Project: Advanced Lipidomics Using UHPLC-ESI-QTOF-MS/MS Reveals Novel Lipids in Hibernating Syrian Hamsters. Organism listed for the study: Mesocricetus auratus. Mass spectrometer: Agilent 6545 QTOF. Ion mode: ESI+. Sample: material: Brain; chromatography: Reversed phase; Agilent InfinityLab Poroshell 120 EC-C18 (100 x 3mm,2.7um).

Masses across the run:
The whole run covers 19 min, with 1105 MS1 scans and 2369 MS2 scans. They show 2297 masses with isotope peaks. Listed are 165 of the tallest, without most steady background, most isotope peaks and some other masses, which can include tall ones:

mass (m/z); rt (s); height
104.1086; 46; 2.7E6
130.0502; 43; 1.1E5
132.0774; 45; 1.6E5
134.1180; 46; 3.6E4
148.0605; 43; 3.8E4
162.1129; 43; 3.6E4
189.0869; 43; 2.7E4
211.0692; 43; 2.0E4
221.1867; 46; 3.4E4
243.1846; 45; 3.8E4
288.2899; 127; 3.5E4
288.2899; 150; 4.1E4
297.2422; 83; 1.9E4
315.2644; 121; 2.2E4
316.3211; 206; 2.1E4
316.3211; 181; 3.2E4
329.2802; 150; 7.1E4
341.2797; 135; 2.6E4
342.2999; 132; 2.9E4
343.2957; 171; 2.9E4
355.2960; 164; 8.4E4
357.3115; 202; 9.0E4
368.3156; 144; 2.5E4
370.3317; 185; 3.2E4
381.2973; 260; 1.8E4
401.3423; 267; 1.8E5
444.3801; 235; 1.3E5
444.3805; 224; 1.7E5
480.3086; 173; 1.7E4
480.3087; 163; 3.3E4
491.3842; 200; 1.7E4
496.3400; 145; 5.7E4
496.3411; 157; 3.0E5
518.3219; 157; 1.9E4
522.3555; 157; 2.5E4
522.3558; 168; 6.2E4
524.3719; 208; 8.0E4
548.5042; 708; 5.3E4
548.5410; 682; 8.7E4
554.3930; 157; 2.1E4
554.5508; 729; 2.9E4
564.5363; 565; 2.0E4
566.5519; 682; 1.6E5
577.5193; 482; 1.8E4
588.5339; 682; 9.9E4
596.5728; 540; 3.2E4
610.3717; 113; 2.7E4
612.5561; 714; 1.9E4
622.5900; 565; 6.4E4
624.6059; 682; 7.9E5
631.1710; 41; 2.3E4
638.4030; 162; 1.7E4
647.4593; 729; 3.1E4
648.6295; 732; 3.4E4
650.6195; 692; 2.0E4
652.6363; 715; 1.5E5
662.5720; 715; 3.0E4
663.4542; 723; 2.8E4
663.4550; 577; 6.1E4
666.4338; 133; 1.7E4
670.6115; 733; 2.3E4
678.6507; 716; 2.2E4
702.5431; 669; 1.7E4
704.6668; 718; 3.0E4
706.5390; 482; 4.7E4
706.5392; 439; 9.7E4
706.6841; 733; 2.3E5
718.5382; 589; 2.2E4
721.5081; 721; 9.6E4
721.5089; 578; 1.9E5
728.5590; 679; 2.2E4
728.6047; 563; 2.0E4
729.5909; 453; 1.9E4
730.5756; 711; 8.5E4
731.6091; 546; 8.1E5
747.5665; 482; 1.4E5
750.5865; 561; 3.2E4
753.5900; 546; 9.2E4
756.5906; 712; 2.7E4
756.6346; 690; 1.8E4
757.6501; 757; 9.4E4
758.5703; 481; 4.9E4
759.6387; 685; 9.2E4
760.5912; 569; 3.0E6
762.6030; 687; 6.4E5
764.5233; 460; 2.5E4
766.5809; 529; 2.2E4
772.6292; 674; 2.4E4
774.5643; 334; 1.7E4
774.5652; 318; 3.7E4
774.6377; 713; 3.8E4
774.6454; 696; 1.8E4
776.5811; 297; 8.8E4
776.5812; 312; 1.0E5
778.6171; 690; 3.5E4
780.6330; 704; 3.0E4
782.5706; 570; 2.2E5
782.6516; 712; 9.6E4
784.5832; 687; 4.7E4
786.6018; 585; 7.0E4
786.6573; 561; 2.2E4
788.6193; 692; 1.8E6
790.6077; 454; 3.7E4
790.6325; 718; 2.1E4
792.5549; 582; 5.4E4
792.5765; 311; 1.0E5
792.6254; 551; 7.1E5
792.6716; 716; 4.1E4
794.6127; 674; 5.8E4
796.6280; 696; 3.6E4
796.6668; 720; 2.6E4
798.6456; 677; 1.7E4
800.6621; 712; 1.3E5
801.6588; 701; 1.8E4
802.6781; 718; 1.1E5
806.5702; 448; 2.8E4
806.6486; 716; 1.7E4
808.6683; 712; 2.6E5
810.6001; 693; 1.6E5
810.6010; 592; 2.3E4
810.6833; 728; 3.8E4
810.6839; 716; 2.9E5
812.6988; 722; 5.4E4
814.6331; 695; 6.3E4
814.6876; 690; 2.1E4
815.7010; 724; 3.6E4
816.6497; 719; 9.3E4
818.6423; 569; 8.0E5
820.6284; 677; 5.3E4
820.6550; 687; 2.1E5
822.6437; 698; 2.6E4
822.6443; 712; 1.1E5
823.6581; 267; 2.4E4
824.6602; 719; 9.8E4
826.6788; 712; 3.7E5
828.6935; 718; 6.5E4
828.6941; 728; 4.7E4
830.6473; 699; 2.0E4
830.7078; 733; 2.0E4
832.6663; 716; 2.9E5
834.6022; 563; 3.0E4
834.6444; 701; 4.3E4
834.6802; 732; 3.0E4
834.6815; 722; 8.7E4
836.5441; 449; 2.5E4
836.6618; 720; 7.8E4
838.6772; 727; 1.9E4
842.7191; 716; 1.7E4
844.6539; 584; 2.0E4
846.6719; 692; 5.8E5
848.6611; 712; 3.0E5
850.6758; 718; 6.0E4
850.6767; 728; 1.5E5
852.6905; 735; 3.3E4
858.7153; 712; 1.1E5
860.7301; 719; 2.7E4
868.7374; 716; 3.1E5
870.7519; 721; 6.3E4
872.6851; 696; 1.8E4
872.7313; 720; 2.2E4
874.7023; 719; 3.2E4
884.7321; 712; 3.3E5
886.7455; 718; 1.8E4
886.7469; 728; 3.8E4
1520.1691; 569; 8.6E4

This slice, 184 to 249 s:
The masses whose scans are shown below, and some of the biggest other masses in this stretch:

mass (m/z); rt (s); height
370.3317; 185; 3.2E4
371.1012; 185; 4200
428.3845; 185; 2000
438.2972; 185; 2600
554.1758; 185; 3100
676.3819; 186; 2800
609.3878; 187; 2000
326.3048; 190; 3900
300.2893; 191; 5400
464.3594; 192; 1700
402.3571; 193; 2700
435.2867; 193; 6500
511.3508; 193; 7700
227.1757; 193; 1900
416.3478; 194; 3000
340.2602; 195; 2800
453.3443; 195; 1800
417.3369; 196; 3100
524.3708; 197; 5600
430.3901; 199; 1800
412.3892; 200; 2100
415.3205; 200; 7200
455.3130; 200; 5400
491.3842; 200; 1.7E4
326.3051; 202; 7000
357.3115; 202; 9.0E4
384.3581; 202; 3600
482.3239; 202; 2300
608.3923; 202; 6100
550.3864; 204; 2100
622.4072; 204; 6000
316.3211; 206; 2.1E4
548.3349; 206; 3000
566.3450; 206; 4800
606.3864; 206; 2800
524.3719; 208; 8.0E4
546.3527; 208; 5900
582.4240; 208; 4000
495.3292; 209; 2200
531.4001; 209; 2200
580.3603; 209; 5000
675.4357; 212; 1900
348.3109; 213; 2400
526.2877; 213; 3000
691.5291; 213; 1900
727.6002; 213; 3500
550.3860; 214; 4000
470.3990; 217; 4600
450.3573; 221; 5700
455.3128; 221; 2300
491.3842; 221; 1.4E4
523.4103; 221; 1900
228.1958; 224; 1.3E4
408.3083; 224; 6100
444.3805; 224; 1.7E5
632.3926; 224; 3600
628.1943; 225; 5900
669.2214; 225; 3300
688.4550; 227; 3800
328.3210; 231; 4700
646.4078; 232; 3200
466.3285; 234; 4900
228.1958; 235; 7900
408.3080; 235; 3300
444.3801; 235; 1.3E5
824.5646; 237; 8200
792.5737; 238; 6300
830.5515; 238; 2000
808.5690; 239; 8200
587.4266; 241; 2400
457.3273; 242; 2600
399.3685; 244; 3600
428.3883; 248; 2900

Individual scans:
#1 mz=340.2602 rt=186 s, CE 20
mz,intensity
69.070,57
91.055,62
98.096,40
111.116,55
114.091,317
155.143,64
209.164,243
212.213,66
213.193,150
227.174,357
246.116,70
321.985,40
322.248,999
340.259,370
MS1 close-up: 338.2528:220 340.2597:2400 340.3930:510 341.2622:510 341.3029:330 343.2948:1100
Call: Likely formula C18H33N3O3 ([M+H]+, ion C18H34N3O3+). Confidence 0.81.
Candidates for C18H33N3O3 [M+H]+, with the chance of each:
- O=C1CCCCCNC(=O)CCCCCNC(=O)CCCCCN1 0.20
- O=C1CCCCCNC(=O)CCCCC(=O)NCCCCCCN1 (in silico) 0.15
- something else 0.65
Peak formulas, by exact mass:
- 340.259 C18H34N3O3+ precursor
- 322.248 C18H32N3O2+ (loss of H2O)
- 209.164 C12H21N2O+
- 155.143 C10H19O+
- 114.091 C6H12NO+
- 111.116 C8H15+
- 91.055 C7H7+
- 69.070 C5H9+

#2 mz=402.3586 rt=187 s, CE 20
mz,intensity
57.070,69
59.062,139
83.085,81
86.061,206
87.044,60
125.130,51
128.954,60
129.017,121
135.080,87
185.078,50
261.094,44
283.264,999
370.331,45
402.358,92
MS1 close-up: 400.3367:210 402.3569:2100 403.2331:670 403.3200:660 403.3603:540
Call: Ion formula probably C23H48NO4+. This scan alone may not settle the call. Confidence 0.77.
Peak formulas, by exact mass:
- 402.358 C23H48NO4+ precursor
- 370.331 C22H44NO3+ (loss of CH4O)
- 283.264 C18H35O2+
- 135.080 C9H11O+
- 87.044 C4H7O2+
- 83.085 C6H11+
- 57.070 C4H9+

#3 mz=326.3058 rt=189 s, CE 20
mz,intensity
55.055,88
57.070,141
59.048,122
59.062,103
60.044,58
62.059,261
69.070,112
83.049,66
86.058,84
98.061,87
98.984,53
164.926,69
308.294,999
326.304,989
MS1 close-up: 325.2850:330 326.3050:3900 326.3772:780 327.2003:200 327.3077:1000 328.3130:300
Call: Ion formula C20H40NO2+; adduct and structure open. Confidence 0.98.
Peak formulas, by exact mass:
- 326.304 C20H40NO2+ precursor
- 308.294 C20H38NO+ (loss of H2O)
- 83.049 C5H7O+
- 69.070 C5H9+
- 62.059 C2H8NO+
- 60.044 C2H6NO+
- 59.048 C3H7O+
- 57.070 C4H9+

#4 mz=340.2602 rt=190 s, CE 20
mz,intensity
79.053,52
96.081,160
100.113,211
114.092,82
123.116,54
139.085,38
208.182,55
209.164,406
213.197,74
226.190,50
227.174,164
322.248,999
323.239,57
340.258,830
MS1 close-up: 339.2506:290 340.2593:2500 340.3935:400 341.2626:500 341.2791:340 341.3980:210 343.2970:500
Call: Likely formula C18H33N3O3 ([M+H]+, ion C18H34N3O3+). Confidence 0.83.
Candidates for C18H33N3O3 [M+H]+, with the chance of each:
- O=C1CCCCCNC(=O)CCCCCNC(=O)CCCCCN1 0.20
- O=C1CCCCCNC(=O)CCCCC(=O)NCCCCCCN1 (in silico) 0.15
- something else 0.65
Peak formulas, by exact mass:
- 340.258 C18H34N3O3+ precursor
- 322.248 C18H32N3O2+ (loss of H2O)
- 227.174 C12H23N2O2+
- 226.190 C12H24N3O+
- 209.164 C12H21N2O+
- 208.182 C12H22N3+
- 123.116 C9H15+
- 100.113 C6H14N+
- 96.081 C6H10N+
- 79.053 C6H7+

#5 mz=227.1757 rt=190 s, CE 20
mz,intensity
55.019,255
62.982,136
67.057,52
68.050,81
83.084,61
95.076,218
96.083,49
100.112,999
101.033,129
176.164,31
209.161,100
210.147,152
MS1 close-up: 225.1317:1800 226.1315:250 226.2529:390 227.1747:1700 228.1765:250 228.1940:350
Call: Ion formula probably C12H23N2O2+. Confidence 0.75.
Peak formulas, by exact mass:
- 100.112 C6H14N+
- 68.050 C4H6N+

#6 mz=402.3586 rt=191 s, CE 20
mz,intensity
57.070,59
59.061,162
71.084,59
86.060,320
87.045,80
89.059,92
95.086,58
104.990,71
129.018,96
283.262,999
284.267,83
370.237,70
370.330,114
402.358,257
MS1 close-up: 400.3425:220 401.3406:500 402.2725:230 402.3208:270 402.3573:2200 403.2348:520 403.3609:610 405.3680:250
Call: Ion formula probably C23H48NO4+. This scan alone may not settle the call. Confidence 0.76.
Peak formulas, by exact mass:
- 402.358 C23H48NO4+ precursor
- 370.330 C22H44NO3+ (loss of CH4O)
- 283.262 C18H35O2+
- 95.086 C7H11+
- 87.045 C4H7O2+
- 86.060 C4H8NO+
- 57.070 C4H9+

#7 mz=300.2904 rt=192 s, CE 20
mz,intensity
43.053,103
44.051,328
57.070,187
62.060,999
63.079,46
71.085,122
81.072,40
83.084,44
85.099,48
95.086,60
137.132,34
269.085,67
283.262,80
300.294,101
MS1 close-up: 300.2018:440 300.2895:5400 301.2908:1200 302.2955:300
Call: Ion formula C18H38NO2+; adduct and structure open. This scan alone may not settle the call. Confidence 0.97.
Peak formulas, by exact mass:
- 283.262 C18H35O2+ (loss of NH3)
- 95.086 C7H11+
- 71.085 C5H11+
- 62.060 C2H8NO+
- 57.070 C4H9+
- 43.053 C3H7+

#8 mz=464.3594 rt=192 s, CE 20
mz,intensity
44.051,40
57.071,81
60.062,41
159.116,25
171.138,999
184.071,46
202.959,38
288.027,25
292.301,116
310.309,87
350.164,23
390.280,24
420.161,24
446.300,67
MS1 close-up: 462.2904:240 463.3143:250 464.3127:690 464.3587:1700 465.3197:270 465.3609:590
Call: Low-mass fragments fit 171.138 C10H19O2+. Formula candidates: C24H50NO7+ 0.27. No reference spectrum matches.

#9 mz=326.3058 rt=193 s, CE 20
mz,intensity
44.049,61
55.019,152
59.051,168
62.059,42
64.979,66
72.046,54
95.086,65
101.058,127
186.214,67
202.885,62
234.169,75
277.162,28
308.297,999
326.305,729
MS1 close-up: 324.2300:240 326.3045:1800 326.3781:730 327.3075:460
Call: Ion formula probably C20H40NO2+.

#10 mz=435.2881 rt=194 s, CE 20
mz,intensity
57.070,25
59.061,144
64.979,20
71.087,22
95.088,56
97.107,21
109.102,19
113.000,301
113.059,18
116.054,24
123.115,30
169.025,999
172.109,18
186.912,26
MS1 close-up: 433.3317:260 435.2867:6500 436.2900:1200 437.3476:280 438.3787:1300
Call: Likely formula C22H43O6P ([M+H]+, ion C22H44O6P+). Confidence 0.93.
Candidates for C22H43O6P [M+H]+, with the chance of each:
- CCCCCCCCC=CCCCCCCC=COCC(O)COP(=O)(O)OC (in silico) 0.15
- something else 0.85
Peak formulas, by exact mass:
- 169.025 C4H10O5P+
- 113.000 CH6O4P+

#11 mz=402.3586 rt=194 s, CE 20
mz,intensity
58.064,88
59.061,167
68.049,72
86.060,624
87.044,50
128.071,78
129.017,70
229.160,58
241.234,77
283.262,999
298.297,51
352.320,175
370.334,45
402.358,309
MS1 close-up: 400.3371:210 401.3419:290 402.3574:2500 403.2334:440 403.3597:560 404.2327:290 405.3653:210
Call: Ion formula probably C23H48NO4+. Confidence 0.78.
Peak formulas, by exact mass:
- 402.358 C23H48NO4+ precursor
- 352.320 C22H42NO2+
- 283.262 C18H35O2+
- 128.071 C6H10NO2+
- 87.044 C4H7O2+
- 86.060 C4H8NO+
- 68.049 C4H6N+
- 58.064 C3H8N+

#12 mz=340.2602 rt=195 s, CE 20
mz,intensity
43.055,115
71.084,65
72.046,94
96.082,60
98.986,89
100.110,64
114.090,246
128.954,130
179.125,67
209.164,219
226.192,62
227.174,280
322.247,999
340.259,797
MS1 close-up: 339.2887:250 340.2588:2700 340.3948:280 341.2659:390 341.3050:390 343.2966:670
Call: Ion formula C18H34N3O3+; adduct and structure open. This scan alone may not settle the call.

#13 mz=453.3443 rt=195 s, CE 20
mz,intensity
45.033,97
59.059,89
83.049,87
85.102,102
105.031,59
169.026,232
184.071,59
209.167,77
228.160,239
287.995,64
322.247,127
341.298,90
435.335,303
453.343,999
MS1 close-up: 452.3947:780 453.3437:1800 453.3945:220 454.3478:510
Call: Low-mass fragments fit 83.049 C5H7O+, 45.033 C2H5O+. Formula: undetermined. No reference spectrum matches.

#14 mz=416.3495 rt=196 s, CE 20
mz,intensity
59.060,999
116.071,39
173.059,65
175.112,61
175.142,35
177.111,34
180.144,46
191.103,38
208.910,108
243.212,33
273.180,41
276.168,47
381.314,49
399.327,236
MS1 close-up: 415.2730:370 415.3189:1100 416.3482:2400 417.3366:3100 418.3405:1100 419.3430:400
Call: Ion formula probably C22H46N3O4+. Confidence 0.70.
Peak formulas, by exact mass:
- 273.180 C13H25N2O4+
- 175.112 C12H15O+
- 173.059 C11H9O2+
- 59.060 C2H7N2+

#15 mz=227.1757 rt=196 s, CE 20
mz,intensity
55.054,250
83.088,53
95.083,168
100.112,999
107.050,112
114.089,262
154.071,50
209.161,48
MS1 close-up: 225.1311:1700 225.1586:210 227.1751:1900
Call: Ion formula C12H23N2O2+; adduct and structure open. Confidence 0.99.
Candidates for C12H22N2O2 [M+H]+, with the chance of each:
- 1,8-diazacyclotetradecane-2,7-dione, O=C1CCCCC(=O)NCCCCCCN1 0.27
- something else 0.73
Peak formulas, by exact mass:
- 107.050 C7H7O+
- 100.112 C6H14N+
- 55.054 C4H7+

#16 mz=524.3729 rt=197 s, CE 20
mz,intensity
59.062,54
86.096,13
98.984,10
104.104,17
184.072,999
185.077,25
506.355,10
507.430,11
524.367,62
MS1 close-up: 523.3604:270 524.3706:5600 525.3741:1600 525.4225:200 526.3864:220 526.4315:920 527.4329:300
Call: Ion formula C26H55NO7P+; adduct and structure open. Confidence 1.00. Class: Glycerophospholipids.
Peak formulas, by exact mass:
- 524.367 C26H55NO7P+ precursor
- 184.072 C5H15NO4P+

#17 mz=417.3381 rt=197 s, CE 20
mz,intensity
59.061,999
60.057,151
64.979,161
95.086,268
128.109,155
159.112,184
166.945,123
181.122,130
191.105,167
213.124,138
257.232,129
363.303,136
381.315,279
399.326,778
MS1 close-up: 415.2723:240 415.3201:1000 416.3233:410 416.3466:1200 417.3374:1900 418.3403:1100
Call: Ion formula probably C27H45O3+. Some main peaks are unassigned, so the spectrum may be mixed.

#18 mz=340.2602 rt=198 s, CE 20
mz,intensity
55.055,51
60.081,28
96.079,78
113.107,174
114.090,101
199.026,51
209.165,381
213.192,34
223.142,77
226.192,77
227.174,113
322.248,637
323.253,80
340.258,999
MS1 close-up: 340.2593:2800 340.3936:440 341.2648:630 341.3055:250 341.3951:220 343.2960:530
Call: Tentatively O=C1CCCCCNC(=O)CCCCCNC(=O)CCCCCN1 or a related isomer (C18H33N3O3, [M+H]+). Confidence 0.52. Class: Lactams.
Candidates for C18H33N3O3 [M+H]+, with the chance of each:
- O=C1CCCCCNC(=O)CCCCCNC(=O)CCCCCN1 0.42
- something else 0.58
Peak formulas, by exact mass:
- 340.258 C18H34N3O3+ precursor
- 322.248 C18H32N3O2+ (loss of H2O)
- 226.192 C12H24N3O+
- 209.165 C12H21N2O+
- 114.090 C6H12NO+
- 113.107 C6H13N2+
- 60.081 C3H10N+

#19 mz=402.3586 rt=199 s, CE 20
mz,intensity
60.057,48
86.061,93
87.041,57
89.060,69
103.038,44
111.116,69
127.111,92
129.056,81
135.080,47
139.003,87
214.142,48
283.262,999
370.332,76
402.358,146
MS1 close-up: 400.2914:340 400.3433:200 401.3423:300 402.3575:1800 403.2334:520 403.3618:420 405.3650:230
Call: Ion formula probably C23H48NO4+. Confidence 0.78.
Peak formulas, by exact mass:
- 402.358 C23H48NO4+ precursor
- 370.332 C22H44NO3+ (loss of CH4O)
- 283.262 C18H35O2+
- 135.080 C9H11O+
- 127.111 C8H15O+
- 111.116 C8H15+
- 103.038 C4H7O3+
- 86.061 C4H8NO+

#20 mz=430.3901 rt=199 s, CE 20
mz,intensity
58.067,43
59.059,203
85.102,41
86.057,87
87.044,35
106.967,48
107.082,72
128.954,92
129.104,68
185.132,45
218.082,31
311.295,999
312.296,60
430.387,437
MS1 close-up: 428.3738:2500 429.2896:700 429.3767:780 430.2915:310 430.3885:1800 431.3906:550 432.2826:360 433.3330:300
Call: Formula candidates: C25H52NO4+ 0.44. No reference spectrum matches.

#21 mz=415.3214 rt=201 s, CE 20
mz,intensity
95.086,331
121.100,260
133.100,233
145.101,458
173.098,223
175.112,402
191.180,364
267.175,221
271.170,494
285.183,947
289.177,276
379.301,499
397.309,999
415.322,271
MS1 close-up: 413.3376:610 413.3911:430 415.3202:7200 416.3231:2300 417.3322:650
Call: Ion formula C27H43O3+; adduct and structure open. Confidence 0.96.
Peak formulas, by exact mass:
- 415.322 C27H43O3+ precursor
- 397.309 C27H41O2+ (loss of H2O)
- 379.301 C27H39O+ (loss of 2 H2O)
- 191.180 C14H23+
- 175.112 C12H15O+
- 145.101 C11H13+
- 121.100 C9H13+
- 95.086 C7H11+

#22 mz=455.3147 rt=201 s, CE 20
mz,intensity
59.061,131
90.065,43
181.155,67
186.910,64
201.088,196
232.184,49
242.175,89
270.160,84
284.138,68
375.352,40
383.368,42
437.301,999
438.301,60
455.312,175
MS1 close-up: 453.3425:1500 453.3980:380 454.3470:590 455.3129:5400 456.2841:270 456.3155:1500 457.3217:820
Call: Low-mass fragments fit 59.061 C2H7N2+. Formula candidates: C25H39N6O2+ 0.13. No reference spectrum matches.

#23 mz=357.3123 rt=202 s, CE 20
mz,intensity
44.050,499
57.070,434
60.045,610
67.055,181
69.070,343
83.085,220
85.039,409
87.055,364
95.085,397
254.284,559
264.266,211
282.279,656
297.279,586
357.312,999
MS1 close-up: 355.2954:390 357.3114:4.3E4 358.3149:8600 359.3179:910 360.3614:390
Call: Ion formula probably C20H41N2O3+. Confidence 0.78.
Peak formulas, by exact mass:
- 357.312 C20H41N2O3+ precursor
- 297.279 C19H37O2+ (loss of CH4N2O)
- 282.279 C18H36NO+ (loss of C2H5NO2)
- 254.284 C17H36N+
- 95.085 C7H11+
- 87.055 C3H7N2O+
- 85.039 C3H5N2O+
- 83.085 C6H11+
- 69.070 C5H9+
- 67.055 C5H7+
- 60.045 C2H6NO+
- 57.070 C4H9+
- 44.050 C2H6N+

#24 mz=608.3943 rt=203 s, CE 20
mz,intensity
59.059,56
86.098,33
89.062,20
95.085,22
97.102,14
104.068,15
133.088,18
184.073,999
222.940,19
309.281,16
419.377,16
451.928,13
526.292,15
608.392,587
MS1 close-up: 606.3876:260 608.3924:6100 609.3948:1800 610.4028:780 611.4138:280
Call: Ion formula C30H59NO9P+; adduct and structure open. Confidence 0.96. Class: Glycerophospholipids.
Peak formulas, by exact mass:
- 608.392 C30H59NO9P+ precursor
- 184.073 C5H15NO4P+

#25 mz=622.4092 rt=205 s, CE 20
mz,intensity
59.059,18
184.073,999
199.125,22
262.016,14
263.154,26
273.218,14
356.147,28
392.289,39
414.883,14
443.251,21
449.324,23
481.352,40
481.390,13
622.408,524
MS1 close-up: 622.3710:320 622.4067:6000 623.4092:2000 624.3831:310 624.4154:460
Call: Likely the lipid PC 23:1;O (C31H60NO9P, [M+H]+). Confidence 0.71.
Peak formulas, by exact mass:
- 622.408 C31H61NO9P+ precursor
- 481.352 C28H49O6+
- 184.073 C5H15NO4P+

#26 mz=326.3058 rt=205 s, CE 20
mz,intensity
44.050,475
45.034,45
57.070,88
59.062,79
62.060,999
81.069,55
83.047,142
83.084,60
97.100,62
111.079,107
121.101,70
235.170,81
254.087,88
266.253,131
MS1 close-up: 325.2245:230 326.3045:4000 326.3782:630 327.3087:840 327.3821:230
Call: Fragments are those of a N-acylethanolamine. Mass fits NAE 18:1, C20H39NO2, as [M+H]+.
Peak formulas, by exact mass:
- 121.101 C9H13+
- 81.069 C6H9+
- 62.060 C2H8NO+
- 57.070 C4H9+
- 45.034 C2H5O+
- 44.050 C2H6N+

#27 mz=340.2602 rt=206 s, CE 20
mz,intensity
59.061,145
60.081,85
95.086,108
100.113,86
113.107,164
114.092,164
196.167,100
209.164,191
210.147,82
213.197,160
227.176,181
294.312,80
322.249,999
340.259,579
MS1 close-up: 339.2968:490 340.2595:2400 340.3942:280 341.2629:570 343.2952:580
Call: Likely formula C18H33N3O3 ([M+H]+, ion C18H34N3O3+). Confidence 0.79.
Candidates for C18H33N3O3 [M+H]+, with the chance of each:
- O=C1CCCCCNC(=O)CCCCCNC(=O)CCCCCN1 0.20
- O=C1CCCCCNC(=O)CCCCC(=O)NCCCCCCN1 (in silico) 0.15
- something else 0.65
Peak formulas, by exact mass:
- 340.259 C18H34N3O3+ precursor
- 322.249 C18H32N3O2+ (loss of H2O)
- 213.197 C12H25N2O+
- 114.092 C6H12NO+
- 113.107 C6H13N2+
- 100.113 C6H14N+
- 95.086 C7H11+
- 60.081 C3H10N+
- 59.061 C2H7N2+

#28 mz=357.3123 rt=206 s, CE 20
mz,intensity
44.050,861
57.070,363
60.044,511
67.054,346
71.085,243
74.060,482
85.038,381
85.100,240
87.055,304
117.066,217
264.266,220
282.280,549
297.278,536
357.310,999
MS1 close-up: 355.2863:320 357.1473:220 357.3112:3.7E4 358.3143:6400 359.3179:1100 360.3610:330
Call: Ion formula probably C20H41N2O3+. Confidence 0.78.
Peak formulas, by exact mass:
- 357.310 C20H41N2O3+ precursor
- 297.278 C19H37O2+ (loss of CH4N2O)
- 282.280 C18H36NO+ (loss of C2H5NO2)
- 117.066 C4H9N2O2+
- 87.055 C3H7N2O+
- 85.100 C6H13+
- 74.060 C3H8NO+
- 71.085 C5H11+
- 67.054 C5H7+
- 60.044 C2H6NO+
- 57.070 C4H9+
- 44.050 C2H6N+

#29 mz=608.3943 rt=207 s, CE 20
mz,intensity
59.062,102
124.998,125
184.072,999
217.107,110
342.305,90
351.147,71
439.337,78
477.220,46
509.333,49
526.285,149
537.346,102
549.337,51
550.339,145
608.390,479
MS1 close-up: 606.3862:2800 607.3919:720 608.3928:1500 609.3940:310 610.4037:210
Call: Ion formula probably C30H59NO9P+. Confidence 0.71. Class: Glycerophospholipids.
Peak formulas, by exact mass:
- 608.390 C30H59NO9P+ precursor
- 217.107 C10H17O5+

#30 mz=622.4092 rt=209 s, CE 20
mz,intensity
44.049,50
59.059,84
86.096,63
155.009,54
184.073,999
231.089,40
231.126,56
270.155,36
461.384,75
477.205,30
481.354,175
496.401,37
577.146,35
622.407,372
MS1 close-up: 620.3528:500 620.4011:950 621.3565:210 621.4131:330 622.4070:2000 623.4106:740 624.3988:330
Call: Tentatively the lipid PC 23:1;O (C31H60NO9P, [M+H]+). Confidence 0.61.
Peak formulas, by exact mass:
- 622.407 C31H61NO9P+ precursor
- 481.354 C28H49O6+
- 461.384 C26H53O6+
- 184.073 C5H15NO4P+
- 86.096 C5H12N+
- 44.049 C2H6N+

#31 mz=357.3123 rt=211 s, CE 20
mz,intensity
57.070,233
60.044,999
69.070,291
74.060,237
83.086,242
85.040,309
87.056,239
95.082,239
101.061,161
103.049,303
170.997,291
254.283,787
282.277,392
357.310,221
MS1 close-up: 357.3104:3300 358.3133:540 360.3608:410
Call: Low-mass fragments fit 87.056 C3H7N2O+, 85.040 C3H5N2O+, 83.086 C6H11+, 74.060 C3H8NO+, 69.070 C5H9+, 60.044 C2H6NO+, 57.070 C4H9+. Formula: undetermined. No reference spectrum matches.

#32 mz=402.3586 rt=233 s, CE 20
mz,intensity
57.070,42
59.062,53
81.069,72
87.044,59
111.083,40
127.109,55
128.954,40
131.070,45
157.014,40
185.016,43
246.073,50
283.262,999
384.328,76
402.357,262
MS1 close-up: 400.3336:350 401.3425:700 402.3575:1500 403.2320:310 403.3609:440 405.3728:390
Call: Ion formula probably C23H48NO4+. The call may need more than this one scan.

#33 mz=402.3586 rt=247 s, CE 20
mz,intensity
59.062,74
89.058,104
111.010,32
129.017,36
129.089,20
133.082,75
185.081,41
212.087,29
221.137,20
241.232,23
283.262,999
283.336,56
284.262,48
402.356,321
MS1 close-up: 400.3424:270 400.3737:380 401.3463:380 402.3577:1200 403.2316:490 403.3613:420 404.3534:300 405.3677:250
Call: Formula candidates: C23H48NO4+ 0.56. If C23H48NO4+: assigned ions: 283.336 C20H43+, 283.262 C18H35O2+. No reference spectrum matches.

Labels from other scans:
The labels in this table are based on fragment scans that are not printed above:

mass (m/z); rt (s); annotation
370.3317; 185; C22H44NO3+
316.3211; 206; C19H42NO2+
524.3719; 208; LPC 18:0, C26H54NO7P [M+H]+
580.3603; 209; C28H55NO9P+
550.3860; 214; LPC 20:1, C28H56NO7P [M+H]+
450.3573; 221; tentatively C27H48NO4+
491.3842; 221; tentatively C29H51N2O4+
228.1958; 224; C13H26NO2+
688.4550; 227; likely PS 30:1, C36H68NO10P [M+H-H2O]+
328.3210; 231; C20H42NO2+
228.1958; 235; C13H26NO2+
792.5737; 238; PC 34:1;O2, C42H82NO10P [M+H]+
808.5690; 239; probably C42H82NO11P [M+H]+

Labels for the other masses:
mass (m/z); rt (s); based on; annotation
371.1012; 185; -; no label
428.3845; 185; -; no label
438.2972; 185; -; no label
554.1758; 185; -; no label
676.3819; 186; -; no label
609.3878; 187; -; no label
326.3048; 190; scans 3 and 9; C20H40NO2+
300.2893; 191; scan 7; probably C18H38NO2+
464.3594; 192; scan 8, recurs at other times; no label (perhaps background, or a peak's tail)
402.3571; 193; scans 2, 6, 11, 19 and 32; tentatively C23H48NO4+
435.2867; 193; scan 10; probably C22H43O6P [M+H]+
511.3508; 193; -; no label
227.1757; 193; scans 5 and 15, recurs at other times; tentatively C12H23N2O2+ (perhaps background, or a peak's tail)
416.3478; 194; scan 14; tentatively C22H46N3O4+
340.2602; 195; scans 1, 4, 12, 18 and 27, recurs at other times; tentatively O=C1CCCCCNC(=O)CCCCCNC(=O)CCCCCN1 or an isomer, C18H33N3O3 [M+H]+, usually a lab contaminant (perhaps background, or a peak's tail)
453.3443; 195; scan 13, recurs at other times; no label (perhaps background, or a peak's tail)
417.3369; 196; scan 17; tentatively C27H45O3+ (the spectrum may be mixed)
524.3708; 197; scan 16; C26H55NO7P+
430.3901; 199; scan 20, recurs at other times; no label (perhaps background, or a peak's tail)
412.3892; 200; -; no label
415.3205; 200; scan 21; C27H43O3+
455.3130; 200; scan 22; no label
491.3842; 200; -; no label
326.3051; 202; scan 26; NAE 18:1, C20H39NO2 [M+H]+
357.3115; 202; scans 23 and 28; tentatively C20H41N2O3+
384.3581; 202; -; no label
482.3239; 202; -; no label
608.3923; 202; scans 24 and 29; C30H59NO9P+
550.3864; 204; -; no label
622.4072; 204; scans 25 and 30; likely PC 23:1;O, C31H60NO9P [M+H]+
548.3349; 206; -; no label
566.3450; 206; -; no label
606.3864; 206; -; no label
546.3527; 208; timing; probably [M+Na]+ of the molecule that gives 524.3719 (LPC 18:0)
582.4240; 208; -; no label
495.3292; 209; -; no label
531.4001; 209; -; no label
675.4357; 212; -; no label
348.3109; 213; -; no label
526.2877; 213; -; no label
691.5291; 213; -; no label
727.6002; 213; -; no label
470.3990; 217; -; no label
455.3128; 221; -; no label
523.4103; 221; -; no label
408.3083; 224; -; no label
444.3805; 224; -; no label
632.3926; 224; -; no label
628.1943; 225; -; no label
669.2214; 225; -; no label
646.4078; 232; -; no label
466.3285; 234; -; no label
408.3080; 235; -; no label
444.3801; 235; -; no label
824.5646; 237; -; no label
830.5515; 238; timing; probably [M+Na]+ of the molecule that gives 808.5690 (C42H82NO11P)
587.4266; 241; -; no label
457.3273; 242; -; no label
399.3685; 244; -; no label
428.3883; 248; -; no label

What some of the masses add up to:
- At 208 s, 2 masses probably come from one molecule, LPC 18:0 (C26H54NO7P): 524.3719 [M+H]+ and 546.3527 [M+Na]+.
- At 239 s, 2 masses probably come from one molecule, C42H82NO11P: 808.5690 [M+H]+ and 830.5515 [M+Na]+.